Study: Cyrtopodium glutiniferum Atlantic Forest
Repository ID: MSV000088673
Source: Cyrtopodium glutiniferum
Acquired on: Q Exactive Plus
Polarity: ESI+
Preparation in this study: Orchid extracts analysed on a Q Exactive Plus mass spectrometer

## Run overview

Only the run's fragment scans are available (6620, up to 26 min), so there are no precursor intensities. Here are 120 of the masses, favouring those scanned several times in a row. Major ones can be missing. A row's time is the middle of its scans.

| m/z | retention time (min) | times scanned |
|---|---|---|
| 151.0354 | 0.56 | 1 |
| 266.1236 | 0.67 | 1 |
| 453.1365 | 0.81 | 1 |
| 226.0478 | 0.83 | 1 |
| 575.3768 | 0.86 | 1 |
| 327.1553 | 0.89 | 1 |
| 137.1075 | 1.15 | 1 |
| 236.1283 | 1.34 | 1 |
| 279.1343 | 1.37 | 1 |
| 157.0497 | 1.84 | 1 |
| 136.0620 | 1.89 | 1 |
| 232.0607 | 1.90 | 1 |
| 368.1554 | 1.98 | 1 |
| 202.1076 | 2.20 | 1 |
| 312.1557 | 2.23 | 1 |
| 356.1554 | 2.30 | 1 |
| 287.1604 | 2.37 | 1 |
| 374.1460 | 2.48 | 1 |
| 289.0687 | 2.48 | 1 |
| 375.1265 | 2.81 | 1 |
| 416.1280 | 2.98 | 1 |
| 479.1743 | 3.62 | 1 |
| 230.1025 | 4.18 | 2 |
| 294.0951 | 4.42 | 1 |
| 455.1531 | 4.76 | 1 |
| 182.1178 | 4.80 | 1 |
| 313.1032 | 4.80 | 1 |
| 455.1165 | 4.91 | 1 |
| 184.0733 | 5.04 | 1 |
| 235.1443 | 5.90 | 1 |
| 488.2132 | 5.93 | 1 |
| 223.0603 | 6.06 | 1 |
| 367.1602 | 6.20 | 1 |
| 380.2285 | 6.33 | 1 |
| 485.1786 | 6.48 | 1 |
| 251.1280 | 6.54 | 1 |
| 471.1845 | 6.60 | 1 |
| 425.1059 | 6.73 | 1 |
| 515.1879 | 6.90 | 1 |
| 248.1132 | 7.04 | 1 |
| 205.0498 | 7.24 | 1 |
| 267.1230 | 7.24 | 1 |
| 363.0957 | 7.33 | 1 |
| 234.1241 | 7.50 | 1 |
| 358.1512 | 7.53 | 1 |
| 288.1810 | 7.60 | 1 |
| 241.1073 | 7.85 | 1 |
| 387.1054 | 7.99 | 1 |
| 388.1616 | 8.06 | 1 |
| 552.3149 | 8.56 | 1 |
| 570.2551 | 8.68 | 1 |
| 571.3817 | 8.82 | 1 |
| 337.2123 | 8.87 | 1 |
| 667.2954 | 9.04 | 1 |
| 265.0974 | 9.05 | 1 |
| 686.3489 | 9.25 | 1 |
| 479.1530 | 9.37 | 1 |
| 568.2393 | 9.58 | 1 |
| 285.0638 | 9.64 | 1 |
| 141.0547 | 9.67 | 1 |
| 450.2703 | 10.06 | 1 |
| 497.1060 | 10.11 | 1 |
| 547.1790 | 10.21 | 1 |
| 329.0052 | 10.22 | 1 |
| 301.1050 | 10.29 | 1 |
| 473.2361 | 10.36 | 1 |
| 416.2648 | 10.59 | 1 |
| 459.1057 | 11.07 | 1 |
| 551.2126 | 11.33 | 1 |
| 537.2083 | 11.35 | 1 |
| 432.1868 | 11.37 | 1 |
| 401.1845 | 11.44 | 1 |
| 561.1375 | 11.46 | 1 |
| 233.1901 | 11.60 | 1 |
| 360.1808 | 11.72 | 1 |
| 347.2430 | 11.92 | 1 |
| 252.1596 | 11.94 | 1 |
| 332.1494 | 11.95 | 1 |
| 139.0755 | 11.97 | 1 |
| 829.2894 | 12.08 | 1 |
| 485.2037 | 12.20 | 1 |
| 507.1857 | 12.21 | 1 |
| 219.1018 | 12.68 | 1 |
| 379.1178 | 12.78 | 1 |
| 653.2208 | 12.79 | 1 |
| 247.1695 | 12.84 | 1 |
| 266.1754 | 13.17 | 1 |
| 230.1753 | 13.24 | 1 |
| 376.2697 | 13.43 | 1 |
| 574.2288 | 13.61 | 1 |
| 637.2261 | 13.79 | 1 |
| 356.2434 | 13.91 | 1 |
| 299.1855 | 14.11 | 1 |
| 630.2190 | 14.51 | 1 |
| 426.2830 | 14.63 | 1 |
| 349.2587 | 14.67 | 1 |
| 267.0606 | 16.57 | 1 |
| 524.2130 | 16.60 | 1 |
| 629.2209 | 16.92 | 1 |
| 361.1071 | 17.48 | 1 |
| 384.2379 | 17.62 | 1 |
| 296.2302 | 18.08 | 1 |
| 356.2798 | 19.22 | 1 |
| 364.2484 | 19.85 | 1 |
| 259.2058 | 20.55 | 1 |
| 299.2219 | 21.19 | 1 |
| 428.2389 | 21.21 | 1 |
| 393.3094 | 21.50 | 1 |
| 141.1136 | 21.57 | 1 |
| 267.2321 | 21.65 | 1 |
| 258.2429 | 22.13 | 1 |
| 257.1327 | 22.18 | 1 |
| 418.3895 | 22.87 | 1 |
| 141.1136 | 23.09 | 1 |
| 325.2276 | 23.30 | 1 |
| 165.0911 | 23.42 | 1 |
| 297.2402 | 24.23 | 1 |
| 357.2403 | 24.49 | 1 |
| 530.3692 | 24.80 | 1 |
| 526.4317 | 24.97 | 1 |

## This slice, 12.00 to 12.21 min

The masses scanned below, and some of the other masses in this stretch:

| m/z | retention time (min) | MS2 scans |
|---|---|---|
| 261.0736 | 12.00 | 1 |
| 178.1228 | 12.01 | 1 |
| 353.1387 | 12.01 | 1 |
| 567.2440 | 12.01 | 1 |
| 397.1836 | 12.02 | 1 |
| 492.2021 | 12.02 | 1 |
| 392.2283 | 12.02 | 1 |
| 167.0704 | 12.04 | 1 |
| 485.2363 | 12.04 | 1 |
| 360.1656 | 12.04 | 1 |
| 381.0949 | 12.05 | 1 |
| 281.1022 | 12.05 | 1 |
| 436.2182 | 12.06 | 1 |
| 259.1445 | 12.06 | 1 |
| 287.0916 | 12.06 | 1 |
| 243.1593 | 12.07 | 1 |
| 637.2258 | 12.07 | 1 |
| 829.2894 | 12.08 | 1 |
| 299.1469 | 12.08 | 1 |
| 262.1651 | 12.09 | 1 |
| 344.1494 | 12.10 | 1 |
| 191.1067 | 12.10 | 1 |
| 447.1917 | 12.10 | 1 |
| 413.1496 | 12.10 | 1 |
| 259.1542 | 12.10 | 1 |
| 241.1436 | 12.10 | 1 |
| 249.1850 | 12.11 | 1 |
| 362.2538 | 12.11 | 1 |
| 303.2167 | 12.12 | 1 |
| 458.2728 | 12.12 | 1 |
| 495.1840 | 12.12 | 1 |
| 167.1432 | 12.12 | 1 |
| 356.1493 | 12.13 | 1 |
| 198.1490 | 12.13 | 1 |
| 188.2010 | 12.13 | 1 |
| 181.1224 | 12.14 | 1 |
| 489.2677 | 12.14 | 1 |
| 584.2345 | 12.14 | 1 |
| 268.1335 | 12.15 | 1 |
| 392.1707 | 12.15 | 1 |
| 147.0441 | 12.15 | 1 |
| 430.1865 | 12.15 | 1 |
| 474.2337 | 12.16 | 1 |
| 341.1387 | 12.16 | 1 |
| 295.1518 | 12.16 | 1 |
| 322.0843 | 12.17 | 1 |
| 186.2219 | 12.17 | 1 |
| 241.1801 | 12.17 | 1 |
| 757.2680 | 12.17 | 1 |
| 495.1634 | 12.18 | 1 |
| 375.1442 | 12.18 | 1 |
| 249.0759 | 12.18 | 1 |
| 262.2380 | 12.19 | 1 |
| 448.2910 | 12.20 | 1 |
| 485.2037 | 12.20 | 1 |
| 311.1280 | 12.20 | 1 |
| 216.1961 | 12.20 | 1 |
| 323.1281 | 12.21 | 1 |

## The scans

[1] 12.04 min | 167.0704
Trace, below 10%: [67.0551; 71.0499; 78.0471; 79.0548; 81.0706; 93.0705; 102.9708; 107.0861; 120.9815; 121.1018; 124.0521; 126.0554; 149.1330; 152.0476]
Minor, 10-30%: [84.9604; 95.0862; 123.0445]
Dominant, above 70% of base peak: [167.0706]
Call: Ion formula C9H11O3+; adduct and structure open. Estimated probability 0.99.
Possible structures (probability): COc1cc(CO)cc(OC)c1O as [M+H-H2O]+, p=0.06; 2,4-Dimethoxybenzaldehyde, COc1ccc(C=O)c(OC)c1 as [M+H]+, p=0.04; none of these, p=0.90
Annotated peaks: 67.0551 = C5H7+ (C4H4O3 lost); 71.0499 = C4H7O+ (C5H4O2 lost); 78.0471 = C6H6+•; 79.0548 = C6H7+ (C3H4O3 lost); 81.0706 = C6H9+ (C3H2O3 lost); 93.0705 = C7H9+ (C2H2O3 lost); 95.0862 = C7H11+ (C2O3 lost); 123.0445 = C7H7O2+ (C2H4O lost); 124.0521 = C7H8O2+•; 152.0476 = C8H8O3+•; 167.0706 = C9H11O3+ (precursor)

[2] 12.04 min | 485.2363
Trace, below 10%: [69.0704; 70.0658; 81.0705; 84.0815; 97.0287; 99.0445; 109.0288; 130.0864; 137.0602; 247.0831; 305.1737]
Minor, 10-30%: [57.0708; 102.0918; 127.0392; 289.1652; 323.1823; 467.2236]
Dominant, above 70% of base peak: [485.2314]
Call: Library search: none. No formula scored well. Precursor loses C6H12O6 to 305.1737. Small ions: 137.0602 C8H9O2+, 130.0864 C6H12NO2+, 127.0392 C6H7O3+, 109.0288 C6H5O2+, 102.0918 C5H12NO+, 99.0445 C5H7O2+, 97.0287 C5H5O2+, 84.0815 C5H10N+, 81.0705 C6H9+, 70.0658 C4H8N+, 69.0704 C5H9+. Often a marker: 84.0815 (lysine or pipecolate immonium), 70.0658 (proline immonium); isomers are possible.

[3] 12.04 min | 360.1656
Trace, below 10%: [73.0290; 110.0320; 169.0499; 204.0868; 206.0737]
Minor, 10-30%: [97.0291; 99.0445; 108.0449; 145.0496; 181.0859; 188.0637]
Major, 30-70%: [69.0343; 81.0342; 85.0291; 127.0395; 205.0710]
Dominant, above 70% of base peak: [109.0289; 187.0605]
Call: Ion formula C16H26NO8+; adduct and structure open. Estimated probability 1.00.
Annotated peaks: 69.0343 = C4H5O+; 73.0290 = C3H5O2+; 81.0342 = C5H5O+; 85.0291 = C4H5O2+; 97.0291 = C5H5O2+; 99.0445 = C5H7O2+; 109.0289 = C6H5O2+; 127.0395 = C6H7O3+; 145.0496 = C6H9O4+; 169.0499 = C8H9O4+ (C8H17NO4 lost); 181.0859 = C10H13O3+ (C6H13NO5 lost); 187.0605 = C8H11O5+ (C8H15NO3 lost); 204.0868 = C8H14NO5+ (C8H12O3 lost); 205.0710 = C8H13O6+ (C8H13NO2 lost)

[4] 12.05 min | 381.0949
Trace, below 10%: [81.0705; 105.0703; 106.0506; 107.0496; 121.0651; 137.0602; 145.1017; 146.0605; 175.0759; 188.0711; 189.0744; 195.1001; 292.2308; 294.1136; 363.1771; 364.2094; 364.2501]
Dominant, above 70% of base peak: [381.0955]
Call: Ion formula C16H22KO8+; adduct and structure open. This ion alone may not settle the call.

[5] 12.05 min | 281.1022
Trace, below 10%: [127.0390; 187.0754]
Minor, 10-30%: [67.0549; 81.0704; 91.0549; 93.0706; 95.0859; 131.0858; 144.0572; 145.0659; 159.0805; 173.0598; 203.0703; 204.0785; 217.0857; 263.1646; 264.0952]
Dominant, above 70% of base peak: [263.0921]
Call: Likely formula C14H16O6 ([M+H]+, ion C14H17O6+). Estimated probability 0.87.
Possible structures for C14H16O6 [M+H]+ (probability): Zhepeiresinol, COc1cc(C2OCC3C(=O)OCC32)cc(OC)c1O, p=0.07; CC12OC3(C)C4C(=O)OC1C1(C)OC4(C)C3C(=O)OC21, p=0.04; none of these, p=0.89
Annotated peaks: 67.0549 = C5H7+; 81.0704 = C6H9+; 91.0549 = C7H7+ (C7H10O6 lost); 93.0706 = C7H9+ (C7H8O6 lost); 95.0859 = C7H11+ (C7H6O6 lost); 127.0390 = C6H7O3+ (C8H10O3 lost); 131.0858 = C10H11+ (C4H6O6 lost); 144.0572 = C10H8O+•; 145.0659 = C10H9O+ (C4H8O5 lost); 159.0805 = C11H11O+ (C3H6O5 lost); 173.0598 = C11H9O2+ (C3H8O4 lost); 187.0754 = C12H11O2+ (C2H6O4 lost); 203.0703 = C12H11O3+ (C2H6O3 lost); 204.0785 = C12H12O3+•; 263.0921 = C14H15O5+ (H2O lost)

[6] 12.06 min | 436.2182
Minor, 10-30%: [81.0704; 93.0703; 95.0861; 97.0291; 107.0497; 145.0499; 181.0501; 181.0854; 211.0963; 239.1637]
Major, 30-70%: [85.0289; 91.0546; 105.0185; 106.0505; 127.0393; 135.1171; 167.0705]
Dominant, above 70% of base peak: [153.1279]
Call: Ion formula C19H34NO10+; adduct and structure open. Estimated probability 1.00.
Annotated peaks: 81.0704 = C6H9+; 85.0289 = C4H5O2+; 91.0546 = C7H7+; 93.0703 = C7H9+; 95.0861 = C7H11+; 97.0291 = C5H5O2+; 105.0185 = C3H5O4+; 107.0497 = C7H7O+; 127.0393 = C6H7O3+; 135.1171 = C10H15+; 145.0499 = C6H9O4+; 153.1279 = C10H17O+; 167.0705 = C9H11O3+; 181.0501 = C9H9O4+

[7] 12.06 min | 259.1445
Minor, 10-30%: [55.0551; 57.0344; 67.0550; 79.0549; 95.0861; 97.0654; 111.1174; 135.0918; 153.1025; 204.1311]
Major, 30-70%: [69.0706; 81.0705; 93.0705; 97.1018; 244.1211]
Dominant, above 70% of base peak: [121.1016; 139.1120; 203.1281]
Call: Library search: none. No formula scored well. Small ions: 153.1025 C8H13N2O+, 139.1120 C9H15O+, 135.0918 C8H11N2+, 121.1016 C9H13+, 111.1174 C8H15+, 97.1018 C7H13+, 97.0654 C6H9O+, 95.0861 C7H11+, 93.0705 C7H9+, 81.0705 C6H9+, 79.0549 C6H7+, 69.0706 C5H9+, 67.0550 C5H7+.

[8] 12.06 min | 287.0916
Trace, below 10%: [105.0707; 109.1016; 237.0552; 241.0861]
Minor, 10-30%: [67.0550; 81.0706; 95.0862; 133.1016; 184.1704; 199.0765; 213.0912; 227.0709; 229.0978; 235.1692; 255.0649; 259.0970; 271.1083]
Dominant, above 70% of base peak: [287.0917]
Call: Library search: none. No formula scored well. Precursor loses CO to 259.0970, CH2O2 to 241.0861, C2H4O2 to 227.0709, C2H2O3 to 213.0912. Small ions: 133.1016 C10H13+, 105.0707 C8H9+, 95.0862 C7H11+, 81.0706 C6H9+.

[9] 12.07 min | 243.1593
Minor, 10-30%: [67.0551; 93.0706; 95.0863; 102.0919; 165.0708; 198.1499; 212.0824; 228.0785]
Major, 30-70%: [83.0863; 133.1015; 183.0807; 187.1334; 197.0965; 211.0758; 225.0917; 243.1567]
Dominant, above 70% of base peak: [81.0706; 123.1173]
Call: Ion formula C13H23O4+; adduct and structure open. This ion alone may not settle the call. Estimated probability 0.92.
Annotated peaks: 67.0551 = C5H7+ (C8H16O4 lost); 81.0706 = C6H9+ (C7H14O4 lost); 83.0863 = C6H11+ (C7H12O4 lost); 93.0706 = C7H9+ (C6H14O4 lost); 95.0863 = C7H11+ (C6H12O4 lost); 123.1173 = C9H15+ (C4H8O4 lost); 133.1015 = C10H13+; 187.1334 = C10H19O3+ (C3H4O lost)

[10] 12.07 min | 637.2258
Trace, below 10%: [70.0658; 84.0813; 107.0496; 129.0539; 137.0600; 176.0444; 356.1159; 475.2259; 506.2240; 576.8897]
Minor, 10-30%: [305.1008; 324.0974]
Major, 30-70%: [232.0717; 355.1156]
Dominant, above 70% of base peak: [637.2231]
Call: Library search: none. No formula scored well. Small ions: 107.0496 C7H7O+, 84.0813 C5H10N+, 70.0658 C4H8N+.

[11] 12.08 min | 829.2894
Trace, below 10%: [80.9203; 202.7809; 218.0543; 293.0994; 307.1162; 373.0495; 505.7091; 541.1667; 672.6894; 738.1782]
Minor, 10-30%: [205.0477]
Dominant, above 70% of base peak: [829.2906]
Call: Likely formula C39H50O18 ([M+Na]+, ion C39H50NaO18+). Estimated probability 0.90. Likely class: Lignan glycosides. A better scan would help confirm this.
Possible structures for C39H50O18 [M+Na]+ (probability): COc1cc(C2OCC3C(c4cc(OC)c(OC(CO)C(O)c5cc(OC)c(OC6OC(CO)C(O)C(O)C6O)c(OC)c5)c(OC)c4)OCC23)cc(OC)c1O, p=0.17; COc1cc(C2OCC3C(c4cc(OC)c(OC(CO)C(O)c5ccc(OC)c(OC6OC(CO)C(O)C(O)C6O)c5OC)c(OC)c4)OCC23)cc(OC)c1O (in silico), p=0.06; none of these, p=0.77
Annotated peaks: 205.0477 = C9H10NaO4+; 307.1162 = C14H20NaO6+; 829.2906 = C39H50NaO18+ (precursor)

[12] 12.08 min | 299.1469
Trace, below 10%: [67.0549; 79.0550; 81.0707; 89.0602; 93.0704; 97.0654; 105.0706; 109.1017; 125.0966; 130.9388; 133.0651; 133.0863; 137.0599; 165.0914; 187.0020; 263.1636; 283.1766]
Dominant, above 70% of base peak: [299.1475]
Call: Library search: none. No formula scored well. Small ions: 133.0863 C6H13O3+, 125.0966 C8H13O+, 109.1017 C8H13+, 105.0706 C8H9+, 97.0654 C6H9O+, 93.0704 C7H9+, 89.0602 C4H9O2+, 79.0550 C6H7+, 67.0549 C5H7+. Often a marker: 133.0863 (polyethylene glycol unit), 89.0602 (polyethylene glycol unit); isomers are possible.

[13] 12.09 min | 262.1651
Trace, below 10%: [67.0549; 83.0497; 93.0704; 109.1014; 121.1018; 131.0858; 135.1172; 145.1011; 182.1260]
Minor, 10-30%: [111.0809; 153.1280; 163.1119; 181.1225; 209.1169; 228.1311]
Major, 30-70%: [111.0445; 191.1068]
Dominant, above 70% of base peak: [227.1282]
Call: Likely formula C12H20O5 ([M+NH4]+, ion C12H24NO5+). Estimated probability 0.99.
Annotated peaks: 67.0549 = C5H7+ (C7H17NO5 lost); 83.0497 = C5H7O+ (C7H17NO4 lost); 93.0704 = C7H9+; 109.1014 = C8H13+ (C4H11NO5 lost); 111.0445 = C6H7O2+; 111.0809 = C7H11O+ (C5H13NO4 lost); 121.1018 = C9H13+; 131.0858 = C10H11+; 135.1172 = C10H15+; 145.1011 = C11H13+; 153.1280 = C10H17O+ (C2H7NO4 lost); 163.1119 = C11H15O+; 181.1225 = C11H17O2+; 191.1068 = C12H15O2+; 227.1282 = C12H19O4+ (H2O + NH3 lost)

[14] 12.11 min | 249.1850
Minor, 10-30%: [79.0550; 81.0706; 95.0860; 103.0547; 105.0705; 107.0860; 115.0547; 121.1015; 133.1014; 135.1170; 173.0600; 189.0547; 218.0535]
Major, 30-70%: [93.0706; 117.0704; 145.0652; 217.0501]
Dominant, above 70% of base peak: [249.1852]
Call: Ion formula C16H25O2+; adduct and structure open. Estimated probability 0.99.
Annotated peaks: 79.0550 = C6H7+ (C10H18O2 lost); 81.0706 = C6H9+ (C10H16O2 lost); 93.0706 = C7H9+ (C9H16O2 lost); 95.0860 = C7H11+ (C9H14O2 lost); 103.0547 = C8H7+ (C8H18O2 lost); 105.0705 = C8H9+ (C8H16O2 lost); 107.0860 = C8H11+ (C8H14O2 lost); 115.0547 = C9H7+; 117.0704 = C9H9+ (C7H16O2 lost); 121.1015 = C9H13+ (C7H12O2 lost); 133.1014 = C10H13+ (C6H12O2 lost); 135.1170 = C10H15+ (C6H10O2 lost); 249.1852 = C16H25O2+ (precursor)

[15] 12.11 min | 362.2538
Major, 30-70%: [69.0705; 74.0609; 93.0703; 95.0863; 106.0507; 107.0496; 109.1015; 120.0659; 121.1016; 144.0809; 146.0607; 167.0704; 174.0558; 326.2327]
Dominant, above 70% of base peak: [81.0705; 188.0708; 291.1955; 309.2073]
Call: Ion formula probably C18H36NO6+. Estimated probability 0.89.
Possible structures (probability): delta14-10-PhytoF, CCC(O)C=CC1OC(C(O)CCCCCCCC(=O)O)CC1O as [M+NH4]+, p=0.18; Broussonetine F, O=C(CCCCO)CCCCCCCC(O)C1NC(CO)C(O)C1O as [M+H]+, p=0.09; delta14-9-PhytoF, CCC(O)C=CC(O)C1CC(O)C(CCCCCCCC(=O)O)O1 as [M+NH4]+, p=0.05; none of these, p=0.68
Annotated peaks: 69.0705 = C5H9+; 74.0609 = C3H8NO+; 81.0705 = C6H9+; 93.0703 = C7H9+; 95.0863 = C7H11+; 106.0507 = C3H8NO3+; 107.0496 = C7H7O+; 109.1015 = C8H13+; 120.0659 = C4H10NO3+; 121.1016 = C9H13+; 144.0809 = C10H10N+; 146.0607 = C9H8NO+; 167.0704 = C9H11O3+; 309.2073 = C18H29O4+ (2 H2O + NH3 lost)

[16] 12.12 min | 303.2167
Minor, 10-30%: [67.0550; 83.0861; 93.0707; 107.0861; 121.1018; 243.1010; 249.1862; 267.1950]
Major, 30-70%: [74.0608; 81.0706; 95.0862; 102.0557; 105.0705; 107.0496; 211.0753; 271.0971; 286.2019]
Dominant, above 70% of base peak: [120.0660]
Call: Ion formula probably C16H31O5+. A better scan would help confirm this.

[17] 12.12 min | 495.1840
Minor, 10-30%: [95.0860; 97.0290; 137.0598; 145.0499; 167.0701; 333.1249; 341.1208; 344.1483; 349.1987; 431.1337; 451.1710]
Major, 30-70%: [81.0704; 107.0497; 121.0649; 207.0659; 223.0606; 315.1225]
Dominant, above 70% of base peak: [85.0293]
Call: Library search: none. No formula scored well. Precursor loses C6H12O6 to 315.1225. Small ions: 145.0499 C6H9O4+, 121.0649 C8H9O+, 107.0497 C7H7O+, 97.0290 C5H5O2+, 95.0860 C7H11+, 81.0704 C6H9+.

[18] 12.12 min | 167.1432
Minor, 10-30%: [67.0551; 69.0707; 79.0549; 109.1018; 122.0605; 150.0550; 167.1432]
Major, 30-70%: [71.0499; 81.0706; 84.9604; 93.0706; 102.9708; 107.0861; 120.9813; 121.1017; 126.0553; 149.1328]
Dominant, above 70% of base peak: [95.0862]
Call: Likely formula C11H18O ([M+H]+, ion C11H19O+). Estimated probability 0.79.
Annotated peaks: 67.0551 = C5H7+ (C6H12O lost); 69.0707 = C5H9+ (C6H10O lost); 71.0499 = C4H7O+ (C7H12 lost); 79.0549 = C6H7+ (C5H12O lost); 81.0706 = C6H9+ (C5H10O lost); 93.0706 = C7H9+ (C4H10O lost); 95.0862 = C7H11+ (C4H8O lost); 107.0861 = C8H11+ (C3H8O lost); 109.1018 = C8H13+ (C3H6O lost); 121.1017 = C9H13+ (C2H6O lost); 149.1328 = C11H17+ (H2O lost); 167.1432 = C11H19O+ (precursor)

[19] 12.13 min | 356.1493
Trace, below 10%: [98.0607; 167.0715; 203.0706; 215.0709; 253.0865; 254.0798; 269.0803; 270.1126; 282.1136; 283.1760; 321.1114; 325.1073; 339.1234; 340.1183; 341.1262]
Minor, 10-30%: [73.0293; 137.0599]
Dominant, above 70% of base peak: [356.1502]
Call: Ion formula probably C20H22NO5+. Estimated probability 0.82.
Annotated peaks: 73.0293 = C3H5O2+; 137.0599 = C8H9O2+; 167.0715 = C9H11O3+ (C11H11NO2 lost); 203.0706 = C12H11O3+ (C8H11NO2 lost); 215.0709 = C13H11O3+ (C7H11NO2 lost); 253.0865 = C16H13O3+ (C4H9NO2 lost); 282.1136 = C17H16NO3+ (C3H6O2 lost); 339.1234 = C20H19O5+ (NH3 lost); 341.1262 = C19H19NO5+•; 356.1502 = C20H22NO5+ (precursor)

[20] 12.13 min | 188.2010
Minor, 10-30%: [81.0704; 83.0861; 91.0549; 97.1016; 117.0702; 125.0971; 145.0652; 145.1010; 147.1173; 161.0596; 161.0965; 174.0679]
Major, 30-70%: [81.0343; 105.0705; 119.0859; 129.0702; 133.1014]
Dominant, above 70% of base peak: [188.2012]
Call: Ion formula probably C11H26NO+. Some main peaks are unassigned, so the spectrum may be mixed.

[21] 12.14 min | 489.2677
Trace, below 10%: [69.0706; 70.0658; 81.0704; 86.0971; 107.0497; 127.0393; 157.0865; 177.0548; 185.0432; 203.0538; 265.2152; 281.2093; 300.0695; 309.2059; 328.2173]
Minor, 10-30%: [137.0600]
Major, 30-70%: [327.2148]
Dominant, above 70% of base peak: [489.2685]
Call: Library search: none. No formula scored well. Precursor loses C6H10O5 to 327.2148, C6H12O6 to 309.2059. Small ions: 157.0865 C8H13O3+, 107.0497 C7H7O+, 86.0971 C5H12N+, 69.0706 C5H9+. Often a marker: 86.0971 (leucine or isoleucine immonium); isomers are possible.

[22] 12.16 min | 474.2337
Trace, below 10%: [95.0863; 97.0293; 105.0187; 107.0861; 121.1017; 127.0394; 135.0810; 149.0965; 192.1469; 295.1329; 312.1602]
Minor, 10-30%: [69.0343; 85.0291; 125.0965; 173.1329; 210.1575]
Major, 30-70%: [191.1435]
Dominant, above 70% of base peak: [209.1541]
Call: Likely formula C22H32O10 ([M+NH4]+, ion C22H36NO10+). A better scan would help confirm this. Estimated probability 0.90.
Annotated peaks: 69.0343 = C4H5O+; 85.0291 = C4H5O2+; 95.0863 = C7H11+; 97.0293 = C5H5O2+; 105.0187 = C3H5O4+; 107.0861 = C8H11+; 121.1017 = C9H13+; 125.0965 = C8H13O+; 127.0394 = C6H7O3+; 135.0810 = C9H11O+; 149.0965 = C10H13O+; 173.1329 = C13H17+; 191.1435 = C13H19O+; 209.1541 = C13H21O2+; 312.1602 = C19H22NO3+

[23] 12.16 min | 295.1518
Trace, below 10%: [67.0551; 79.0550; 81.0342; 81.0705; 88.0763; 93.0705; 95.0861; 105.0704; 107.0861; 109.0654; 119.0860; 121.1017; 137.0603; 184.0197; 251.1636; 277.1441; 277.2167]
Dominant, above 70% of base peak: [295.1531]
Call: Likely formula C14H24O5 ([M+Na]+, ion C14H24NaO5+). Estimated probability 0.79.
Annotated peaks: 67.0551 = C5H7+; 79.0550 = C6H7+; 81.0342 = C5H5O+; 81.0705 = C6H9+; 93.0705 = C7H9+; 95.0861 = C7H11+; 105.0704 = C8H9+; 107.0861 = C8H11+ (C6H13NaO5 lost); 109.0654 = C7H9O+ (C7H15NaO4 lost); 119.0860 = C9H11+; 121.1017 = C9H13+ (C5H11NaO5 lost); 137.0603 = C8H9O2+; 251.1636 = C13H24NaO3+ (CO2 lost); 295.1531 = C14H24NaO5+ (precursor)

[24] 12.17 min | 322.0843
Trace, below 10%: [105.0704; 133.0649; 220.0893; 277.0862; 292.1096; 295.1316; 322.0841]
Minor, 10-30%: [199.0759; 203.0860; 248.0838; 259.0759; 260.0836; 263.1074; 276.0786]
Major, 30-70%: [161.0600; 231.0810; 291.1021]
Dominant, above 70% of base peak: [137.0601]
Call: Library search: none. No formula scored well. Precursor loses CH2O2 to 276.0786, C2H2O3 to 248.0838. Small ions: 133.0649 C9H9O+, 105.0704 C8H9+.

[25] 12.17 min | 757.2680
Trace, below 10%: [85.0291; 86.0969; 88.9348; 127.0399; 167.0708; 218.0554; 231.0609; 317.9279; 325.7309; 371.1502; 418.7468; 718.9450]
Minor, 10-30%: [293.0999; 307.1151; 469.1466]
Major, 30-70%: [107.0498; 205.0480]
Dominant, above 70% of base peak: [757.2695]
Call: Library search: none. No formula scored well. Small ions: 127.0399 C6H7O3+, 107.0498 C7H7O+, 86.0969 C5H12N+, 85.0291 C4H5O2+. Often a marker: 86.0969 (leucine or isoleucine immonium); isomers are possible.

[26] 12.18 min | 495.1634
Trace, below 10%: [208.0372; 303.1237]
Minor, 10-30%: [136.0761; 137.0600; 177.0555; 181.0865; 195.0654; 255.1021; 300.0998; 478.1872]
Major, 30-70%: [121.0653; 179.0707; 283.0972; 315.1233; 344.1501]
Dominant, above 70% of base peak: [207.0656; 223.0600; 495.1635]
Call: Elutes with scan 22, and the two masses fit one molecule, C22H32O10, as [M+NH4]+ there and [M+K]+ here. That would make the ion C22H32KO10+.
Annotated peaks: 121.0653 = C8H9O+; 137.0600 = C8H9O2+; 177.0555 = C10H9O3+; 179.0707 = C10H11O3+; 181.0865 = C10H13O3+; 195.0654 = C10H11O4+; 207.0656 = C11H11O4+; 223.0600 = C11H11O5+; 255.1021 = C16H15O3+; 303.1237 = C17H19O5+; 495.1635 = C22H32KO10+ (precursor)

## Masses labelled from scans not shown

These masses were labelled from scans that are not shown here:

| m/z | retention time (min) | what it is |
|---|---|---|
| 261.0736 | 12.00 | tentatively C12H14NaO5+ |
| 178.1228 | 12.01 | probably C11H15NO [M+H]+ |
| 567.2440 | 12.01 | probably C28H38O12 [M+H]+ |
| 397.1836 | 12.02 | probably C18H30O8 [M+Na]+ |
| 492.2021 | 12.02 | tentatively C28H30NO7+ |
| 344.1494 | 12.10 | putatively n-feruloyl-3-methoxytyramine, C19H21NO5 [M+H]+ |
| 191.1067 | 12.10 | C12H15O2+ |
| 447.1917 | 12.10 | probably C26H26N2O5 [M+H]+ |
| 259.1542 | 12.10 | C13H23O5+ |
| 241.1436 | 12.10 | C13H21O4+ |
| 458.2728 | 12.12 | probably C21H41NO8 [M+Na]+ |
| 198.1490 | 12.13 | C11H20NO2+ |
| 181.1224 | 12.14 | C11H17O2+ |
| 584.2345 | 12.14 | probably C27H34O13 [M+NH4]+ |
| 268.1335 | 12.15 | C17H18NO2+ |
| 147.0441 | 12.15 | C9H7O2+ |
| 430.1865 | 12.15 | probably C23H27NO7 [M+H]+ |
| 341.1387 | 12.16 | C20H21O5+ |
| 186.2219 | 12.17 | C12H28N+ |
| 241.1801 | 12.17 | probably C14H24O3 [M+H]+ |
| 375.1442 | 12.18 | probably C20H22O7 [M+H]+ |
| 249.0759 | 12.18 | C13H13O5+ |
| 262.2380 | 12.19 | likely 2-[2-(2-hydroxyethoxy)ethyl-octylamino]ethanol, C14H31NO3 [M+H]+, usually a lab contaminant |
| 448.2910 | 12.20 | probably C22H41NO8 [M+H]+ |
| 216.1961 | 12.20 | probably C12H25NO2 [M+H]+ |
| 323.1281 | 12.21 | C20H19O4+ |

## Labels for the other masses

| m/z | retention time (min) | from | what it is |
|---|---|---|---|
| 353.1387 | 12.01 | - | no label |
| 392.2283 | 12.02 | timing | probably [M+NH4]+ of the molecule that gives 397.1836 (C18H30O8) |
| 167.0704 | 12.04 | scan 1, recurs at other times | C9H11O3+ (perhaps background, or a peak's tail) |
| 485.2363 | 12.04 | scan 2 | no label |
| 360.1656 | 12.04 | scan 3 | C16H26NO8+ |
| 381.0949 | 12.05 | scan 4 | probably C16H22KO8+ |
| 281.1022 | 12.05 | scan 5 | probably C14H16O6 [M+H]+ |
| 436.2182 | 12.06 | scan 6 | C19H34NO10+ |
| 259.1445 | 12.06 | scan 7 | no label |
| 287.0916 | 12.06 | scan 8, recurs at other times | no label (perhaps background, or a peak's tail) |
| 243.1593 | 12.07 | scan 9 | probably C13H23O4+ |
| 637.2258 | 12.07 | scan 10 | no label |
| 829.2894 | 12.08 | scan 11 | probably C39H50O18 [M+Na]+ |
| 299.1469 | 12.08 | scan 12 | no label |
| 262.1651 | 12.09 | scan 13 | probably C12H20O5 [M+NH4]+ |
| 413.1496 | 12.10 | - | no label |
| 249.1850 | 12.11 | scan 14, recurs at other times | C16H25O2+ (perhaps background, or a peak's tail) |
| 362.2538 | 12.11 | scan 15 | tentatively C18H36NO6+ |
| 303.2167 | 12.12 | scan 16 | tentatively C16H31O5+ |
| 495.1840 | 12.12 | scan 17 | no label |
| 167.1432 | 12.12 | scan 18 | probably C11H18O [M+H]+ |
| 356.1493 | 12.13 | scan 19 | tentatively C20H22NO5+ |
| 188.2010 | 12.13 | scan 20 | tentatively C11H26NO+ (the spectrum may be mixed) |
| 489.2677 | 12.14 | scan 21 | no label |
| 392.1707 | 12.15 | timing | probably [M+NH4]+ of the molecule that gives 375.1442 (C20H22O7) |
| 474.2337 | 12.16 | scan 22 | probably C22H32O10 [M+NH4]+ |
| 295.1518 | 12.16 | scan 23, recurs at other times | probably C14H24O5 [M+Na]+ (perhaps background, or a peak's tail) |
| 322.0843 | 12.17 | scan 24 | no label |
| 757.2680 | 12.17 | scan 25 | no label |
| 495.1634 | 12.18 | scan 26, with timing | probably [M+K]+ of the molecule that gives 474.2337 (C22H32O10) |
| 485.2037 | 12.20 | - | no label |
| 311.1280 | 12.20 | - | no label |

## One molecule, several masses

- At 12.02 min, 2 masses probably come from one molecule, C18H30O8: 397.1836 [M+Na]+ and 392.2283 [M+NH4]+.
- At 12.16 min, 2 masses probably come from one molecule, C22H32O10: 474.2337 [M+NH4]+ and 495.1634 [M+K]+.
- At 12.18 min, 2 masses probably come from one molecule, C20H22O7: 375.1442 [M+H]+ and 392.1707 [M+NH4]+.